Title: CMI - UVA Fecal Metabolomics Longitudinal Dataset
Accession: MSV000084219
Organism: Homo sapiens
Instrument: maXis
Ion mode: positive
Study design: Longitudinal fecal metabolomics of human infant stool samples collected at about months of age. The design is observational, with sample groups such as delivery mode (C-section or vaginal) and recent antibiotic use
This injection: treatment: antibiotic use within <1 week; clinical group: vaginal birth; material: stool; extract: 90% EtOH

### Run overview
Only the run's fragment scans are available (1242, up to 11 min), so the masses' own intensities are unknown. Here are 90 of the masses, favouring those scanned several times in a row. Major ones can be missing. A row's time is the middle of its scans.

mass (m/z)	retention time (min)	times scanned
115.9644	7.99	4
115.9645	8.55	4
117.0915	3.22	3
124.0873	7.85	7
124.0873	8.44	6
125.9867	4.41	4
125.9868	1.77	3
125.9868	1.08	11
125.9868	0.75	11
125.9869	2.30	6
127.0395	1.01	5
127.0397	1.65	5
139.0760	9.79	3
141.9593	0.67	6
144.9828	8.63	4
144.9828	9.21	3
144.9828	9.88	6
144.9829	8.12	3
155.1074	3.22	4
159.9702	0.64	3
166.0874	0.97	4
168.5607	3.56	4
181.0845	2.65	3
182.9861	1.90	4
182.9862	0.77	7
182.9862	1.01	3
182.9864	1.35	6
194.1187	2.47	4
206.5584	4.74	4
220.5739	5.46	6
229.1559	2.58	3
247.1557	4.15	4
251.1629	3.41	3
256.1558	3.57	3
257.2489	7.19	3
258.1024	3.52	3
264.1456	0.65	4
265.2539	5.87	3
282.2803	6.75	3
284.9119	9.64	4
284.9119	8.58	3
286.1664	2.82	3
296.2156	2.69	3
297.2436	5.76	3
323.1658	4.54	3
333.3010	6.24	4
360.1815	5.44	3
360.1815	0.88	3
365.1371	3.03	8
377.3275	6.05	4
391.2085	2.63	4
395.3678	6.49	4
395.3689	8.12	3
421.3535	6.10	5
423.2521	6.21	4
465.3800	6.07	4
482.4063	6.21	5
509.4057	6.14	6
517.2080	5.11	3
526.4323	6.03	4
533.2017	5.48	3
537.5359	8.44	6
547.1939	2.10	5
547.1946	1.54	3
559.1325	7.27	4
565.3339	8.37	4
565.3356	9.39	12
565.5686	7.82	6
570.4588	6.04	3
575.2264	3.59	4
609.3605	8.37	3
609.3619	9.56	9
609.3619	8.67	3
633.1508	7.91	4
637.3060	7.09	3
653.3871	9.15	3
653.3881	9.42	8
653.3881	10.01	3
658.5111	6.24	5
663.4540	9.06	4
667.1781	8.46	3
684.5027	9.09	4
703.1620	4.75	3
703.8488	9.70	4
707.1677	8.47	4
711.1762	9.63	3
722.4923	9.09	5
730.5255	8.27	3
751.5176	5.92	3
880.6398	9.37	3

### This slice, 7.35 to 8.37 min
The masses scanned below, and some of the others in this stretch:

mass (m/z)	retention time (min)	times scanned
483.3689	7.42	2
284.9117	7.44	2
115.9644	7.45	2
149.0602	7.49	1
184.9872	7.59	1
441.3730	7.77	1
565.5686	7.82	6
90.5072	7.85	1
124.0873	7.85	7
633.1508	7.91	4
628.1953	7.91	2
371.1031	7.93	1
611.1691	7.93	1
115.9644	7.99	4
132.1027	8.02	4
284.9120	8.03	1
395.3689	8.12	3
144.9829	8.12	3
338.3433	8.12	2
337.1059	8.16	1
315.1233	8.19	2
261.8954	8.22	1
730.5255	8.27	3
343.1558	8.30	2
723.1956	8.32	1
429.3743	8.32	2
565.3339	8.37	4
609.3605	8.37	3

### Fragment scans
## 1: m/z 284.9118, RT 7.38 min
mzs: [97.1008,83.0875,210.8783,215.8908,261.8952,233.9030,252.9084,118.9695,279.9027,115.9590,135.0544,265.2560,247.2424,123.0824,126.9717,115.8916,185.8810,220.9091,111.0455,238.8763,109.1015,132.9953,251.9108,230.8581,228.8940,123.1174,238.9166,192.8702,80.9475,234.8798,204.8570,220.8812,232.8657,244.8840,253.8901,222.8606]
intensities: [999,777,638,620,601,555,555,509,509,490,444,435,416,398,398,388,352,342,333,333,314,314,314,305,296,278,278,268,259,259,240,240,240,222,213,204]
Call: No formula scored well. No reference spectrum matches.

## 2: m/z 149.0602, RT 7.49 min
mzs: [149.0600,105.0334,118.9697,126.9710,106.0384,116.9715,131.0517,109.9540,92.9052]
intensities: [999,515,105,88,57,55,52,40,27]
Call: [M+H]+ of C9H8O2; best candidate, uncertain: Cinnamic acid, O=C(O)C=Cc1ccccc1. Estimated probability 0.61.
Peak formulas, by exact mass:
149.0600 = C9H9O2+ precursor
105.0334 = C7H5O+ (loss of C2H4O)
Ranked candidates for C9H8O2 [M+H]+:
Cinnamic acid, O=C(O)C=Cc1ccccc1, p=0.61
Vinyl benzoate, C=COC(=O)c1ccccc1, p=0.09
something else, p=0.30

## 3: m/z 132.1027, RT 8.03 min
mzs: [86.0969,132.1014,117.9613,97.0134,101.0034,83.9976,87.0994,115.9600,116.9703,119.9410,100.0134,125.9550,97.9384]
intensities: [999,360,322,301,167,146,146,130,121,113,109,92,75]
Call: Ion formula C6H14NO2+; adduct and structure open. This scan alone may not settle the call. Much of the strong signal is not assigned to this ion.

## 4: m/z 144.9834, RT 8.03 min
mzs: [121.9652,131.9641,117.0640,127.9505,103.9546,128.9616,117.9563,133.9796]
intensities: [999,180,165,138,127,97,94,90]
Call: Ion formula probably C5H2N2NaS+. Much of the strong signal is not assigned to this ion.

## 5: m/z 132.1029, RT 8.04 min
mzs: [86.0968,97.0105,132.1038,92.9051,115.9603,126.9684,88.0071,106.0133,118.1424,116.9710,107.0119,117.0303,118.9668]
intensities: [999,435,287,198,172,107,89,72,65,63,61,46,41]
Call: Tentatively Leucine, CC(C)CC(N)C(=O)O or a related isomer (C6H13NO2, [M+H]+). Estimated probability 0.50.
Peak formulas, by exact mass:
132.1038 = C6H14NO2+ precursor
86.0968 = C5H12N+ (loss of CH2O2)

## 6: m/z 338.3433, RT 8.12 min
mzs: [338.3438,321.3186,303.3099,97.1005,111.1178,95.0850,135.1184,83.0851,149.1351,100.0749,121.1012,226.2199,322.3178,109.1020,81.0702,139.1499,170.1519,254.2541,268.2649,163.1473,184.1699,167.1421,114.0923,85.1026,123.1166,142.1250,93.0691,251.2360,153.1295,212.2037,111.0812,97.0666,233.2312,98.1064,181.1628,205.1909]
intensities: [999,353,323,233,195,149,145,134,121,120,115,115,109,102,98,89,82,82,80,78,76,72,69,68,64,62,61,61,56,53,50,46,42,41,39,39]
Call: Ion formula C22H44NO+; adduct and structure open. This scan alone may not settle the call.

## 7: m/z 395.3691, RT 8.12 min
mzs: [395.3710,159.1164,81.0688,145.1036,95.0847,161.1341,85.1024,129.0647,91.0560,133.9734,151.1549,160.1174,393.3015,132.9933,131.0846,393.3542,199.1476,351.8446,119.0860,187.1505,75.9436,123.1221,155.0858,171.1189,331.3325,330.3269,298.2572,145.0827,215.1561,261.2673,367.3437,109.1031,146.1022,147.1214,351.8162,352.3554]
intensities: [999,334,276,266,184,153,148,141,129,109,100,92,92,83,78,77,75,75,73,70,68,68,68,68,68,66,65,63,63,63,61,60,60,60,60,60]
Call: Ion formula C29H47+; adduct and structure open. This scan alone may not settle the call.

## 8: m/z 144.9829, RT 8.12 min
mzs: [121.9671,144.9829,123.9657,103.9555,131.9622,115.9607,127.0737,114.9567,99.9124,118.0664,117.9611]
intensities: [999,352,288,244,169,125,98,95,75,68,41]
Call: Likely inorganic or metal-containing ion. Estimated probability 0.80.

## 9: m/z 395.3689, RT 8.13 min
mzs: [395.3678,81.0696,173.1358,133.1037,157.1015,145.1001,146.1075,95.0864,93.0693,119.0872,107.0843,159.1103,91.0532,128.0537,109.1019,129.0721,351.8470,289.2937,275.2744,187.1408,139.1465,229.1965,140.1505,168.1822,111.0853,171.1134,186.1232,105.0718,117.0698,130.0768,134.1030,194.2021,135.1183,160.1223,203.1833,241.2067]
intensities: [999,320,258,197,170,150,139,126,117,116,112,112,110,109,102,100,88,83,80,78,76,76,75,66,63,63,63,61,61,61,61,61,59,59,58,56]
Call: Ion formula probably C29H47+. This scan alone may not settle the call.

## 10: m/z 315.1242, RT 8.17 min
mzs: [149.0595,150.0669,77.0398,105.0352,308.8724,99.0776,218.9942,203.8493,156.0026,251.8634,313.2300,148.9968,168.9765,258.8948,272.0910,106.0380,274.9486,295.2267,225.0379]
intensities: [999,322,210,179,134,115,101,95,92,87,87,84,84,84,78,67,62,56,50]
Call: Tentatively Diethylene glycol dibenzoate, O=C(OCCOCCOC(=O)c1ccccc1)c1ccccc1 or a related isomer (C18H18O5, [M+H]+). Estimated probability 0.51.
Peak formulas, by exact mass:
149.0595 = C9H9O2+ (loss of C9H10O3)
77.0398 = C6H5+
Ranked candidates for C18H18O5 [M+H]+:
Diethylene glycol dibenzoate, O=C(OCCOCCOC(=O)c1ccccc1)c1ccccc1, p=0.36
something else, p=0.64

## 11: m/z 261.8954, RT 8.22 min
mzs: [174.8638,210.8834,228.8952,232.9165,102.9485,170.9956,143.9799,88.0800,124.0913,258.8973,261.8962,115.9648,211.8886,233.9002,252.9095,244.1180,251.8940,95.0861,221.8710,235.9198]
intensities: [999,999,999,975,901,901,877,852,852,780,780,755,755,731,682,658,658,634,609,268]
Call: Ion formula probably C4H2BrNNaO6+. This scan alone may not settle the call. Much of the strong signal is not assigned to this ion.

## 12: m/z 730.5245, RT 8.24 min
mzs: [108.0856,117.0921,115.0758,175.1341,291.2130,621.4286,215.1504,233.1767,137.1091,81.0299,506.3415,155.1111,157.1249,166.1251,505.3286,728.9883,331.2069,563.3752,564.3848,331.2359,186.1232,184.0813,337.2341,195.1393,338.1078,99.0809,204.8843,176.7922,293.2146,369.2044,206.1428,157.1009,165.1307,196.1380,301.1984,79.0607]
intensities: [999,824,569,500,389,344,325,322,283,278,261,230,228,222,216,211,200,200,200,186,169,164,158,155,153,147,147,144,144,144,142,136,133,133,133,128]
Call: Small ions: 117.0921 C6H13O2+. No formula scored well. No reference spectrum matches.

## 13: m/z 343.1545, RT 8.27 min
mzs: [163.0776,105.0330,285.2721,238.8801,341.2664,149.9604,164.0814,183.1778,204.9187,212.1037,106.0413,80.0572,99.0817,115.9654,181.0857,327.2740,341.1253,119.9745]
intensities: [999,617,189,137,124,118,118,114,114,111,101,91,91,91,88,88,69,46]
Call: Ion formula C20H23O5+; adduct and structure open. Much of the strong signal is not assigned to this ion.

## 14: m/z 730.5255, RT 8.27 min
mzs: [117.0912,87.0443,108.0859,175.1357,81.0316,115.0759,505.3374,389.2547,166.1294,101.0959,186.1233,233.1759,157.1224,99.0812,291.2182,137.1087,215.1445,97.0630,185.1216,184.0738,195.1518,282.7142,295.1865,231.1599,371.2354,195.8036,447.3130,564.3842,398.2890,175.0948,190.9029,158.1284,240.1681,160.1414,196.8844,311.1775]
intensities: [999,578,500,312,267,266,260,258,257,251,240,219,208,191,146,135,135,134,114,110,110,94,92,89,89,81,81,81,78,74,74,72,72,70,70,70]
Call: Small ions: 137.1087 C8H13N2+, 99.0812 C6H11O+, 87.0443 C4H7O2+. No formula scored well. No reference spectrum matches.

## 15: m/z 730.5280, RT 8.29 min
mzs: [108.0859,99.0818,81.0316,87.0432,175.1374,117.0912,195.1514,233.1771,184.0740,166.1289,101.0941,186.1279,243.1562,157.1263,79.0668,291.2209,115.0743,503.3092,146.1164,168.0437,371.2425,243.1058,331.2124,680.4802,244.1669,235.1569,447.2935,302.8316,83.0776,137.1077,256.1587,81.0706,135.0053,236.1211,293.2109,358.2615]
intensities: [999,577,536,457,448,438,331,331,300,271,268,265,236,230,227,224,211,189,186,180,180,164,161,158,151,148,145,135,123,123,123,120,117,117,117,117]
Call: Small ions: 137.1077 C8H13N2+, 99.0818 C6H11O+, 81.0706 C6H9+. No formula scored well. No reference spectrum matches.

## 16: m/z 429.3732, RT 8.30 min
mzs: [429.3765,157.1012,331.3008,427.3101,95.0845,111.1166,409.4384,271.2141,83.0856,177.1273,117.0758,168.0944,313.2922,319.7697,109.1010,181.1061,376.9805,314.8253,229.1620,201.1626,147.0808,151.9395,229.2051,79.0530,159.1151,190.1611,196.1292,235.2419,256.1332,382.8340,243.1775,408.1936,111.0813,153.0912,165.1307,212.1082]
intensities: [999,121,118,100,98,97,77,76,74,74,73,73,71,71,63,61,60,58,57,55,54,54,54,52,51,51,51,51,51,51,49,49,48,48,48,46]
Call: Ion formula C29H49O2+; adduct and structure open.

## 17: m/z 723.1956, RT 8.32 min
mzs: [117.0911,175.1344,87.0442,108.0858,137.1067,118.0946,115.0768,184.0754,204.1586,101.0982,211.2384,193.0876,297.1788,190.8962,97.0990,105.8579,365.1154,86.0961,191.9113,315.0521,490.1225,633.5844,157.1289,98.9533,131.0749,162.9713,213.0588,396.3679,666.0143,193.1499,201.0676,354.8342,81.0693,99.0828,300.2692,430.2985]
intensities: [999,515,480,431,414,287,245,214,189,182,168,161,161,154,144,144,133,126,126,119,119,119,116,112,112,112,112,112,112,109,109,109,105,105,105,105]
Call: Small ions: 115.0768 C6H11O2+, 87.0442 C4H7O2+, 86.0961 C5H12N+. No formula scored well. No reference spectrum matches.

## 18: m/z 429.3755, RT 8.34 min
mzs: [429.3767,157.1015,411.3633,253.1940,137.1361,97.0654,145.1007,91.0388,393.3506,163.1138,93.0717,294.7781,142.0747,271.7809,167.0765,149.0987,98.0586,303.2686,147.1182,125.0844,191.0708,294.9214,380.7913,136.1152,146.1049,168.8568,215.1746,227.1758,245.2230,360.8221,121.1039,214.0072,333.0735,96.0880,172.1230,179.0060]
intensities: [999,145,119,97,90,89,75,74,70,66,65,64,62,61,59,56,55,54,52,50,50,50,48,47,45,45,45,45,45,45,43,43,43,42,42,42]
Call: Ion formula probably C29H49O2+. This scan alone may not settle the call.

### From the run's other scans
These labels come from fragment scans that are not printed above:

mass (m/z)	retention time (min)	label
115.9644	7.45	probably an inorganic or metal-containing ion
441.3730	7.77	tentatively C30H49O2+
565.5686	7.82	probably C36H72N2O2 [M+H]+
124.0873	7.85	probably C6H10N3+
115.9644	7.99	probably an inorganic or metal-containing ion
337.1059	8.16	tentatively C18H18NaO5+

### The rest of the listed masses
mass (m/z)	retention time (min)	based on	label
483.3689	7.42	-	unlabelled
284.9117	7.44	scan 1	unlabelled
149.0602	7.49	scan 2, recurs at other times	tentatively Cinnamic acid, C9H8O2 [M+H]+ (perhaps background, or a peak's tail)
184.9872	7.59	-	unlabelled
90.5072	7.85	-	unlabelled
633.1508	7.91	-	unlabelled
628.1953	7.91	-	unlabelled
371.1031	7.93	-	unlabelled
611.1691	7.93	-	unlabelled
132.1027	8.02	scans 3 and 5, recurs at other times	tentatively Leucine or an isomer, C6H13NO2 [M+H]+ (perhaps background, or a peak's tail)
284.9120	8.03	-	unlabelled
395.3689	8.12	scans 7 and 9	probably C29H47+
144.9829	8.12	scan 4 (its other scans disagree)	tentatively C5H2N2NaS+ (the spectrum may be mixed)
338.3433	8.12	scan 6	probably C22H44NO+
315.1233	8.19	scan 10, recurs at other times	tentatively Diethylene glycol dibenzoate or an isomer, C18H18O5 [M+H]+, usually a lab contaminant (perhaps background, or a peak's tail)
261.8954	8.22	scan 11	tentatively C4H2BrNNaO6+ (the spectrum may be mixed)
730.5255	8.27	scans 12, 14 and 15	unlabelled
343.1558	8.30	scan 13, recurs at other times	probably C20H23O5+ (the spectrum may be mixed) (perhaps background, or a peak's tail)
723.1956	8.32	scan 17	unlabelled
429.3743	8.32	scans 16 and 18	probably C29H49O2+
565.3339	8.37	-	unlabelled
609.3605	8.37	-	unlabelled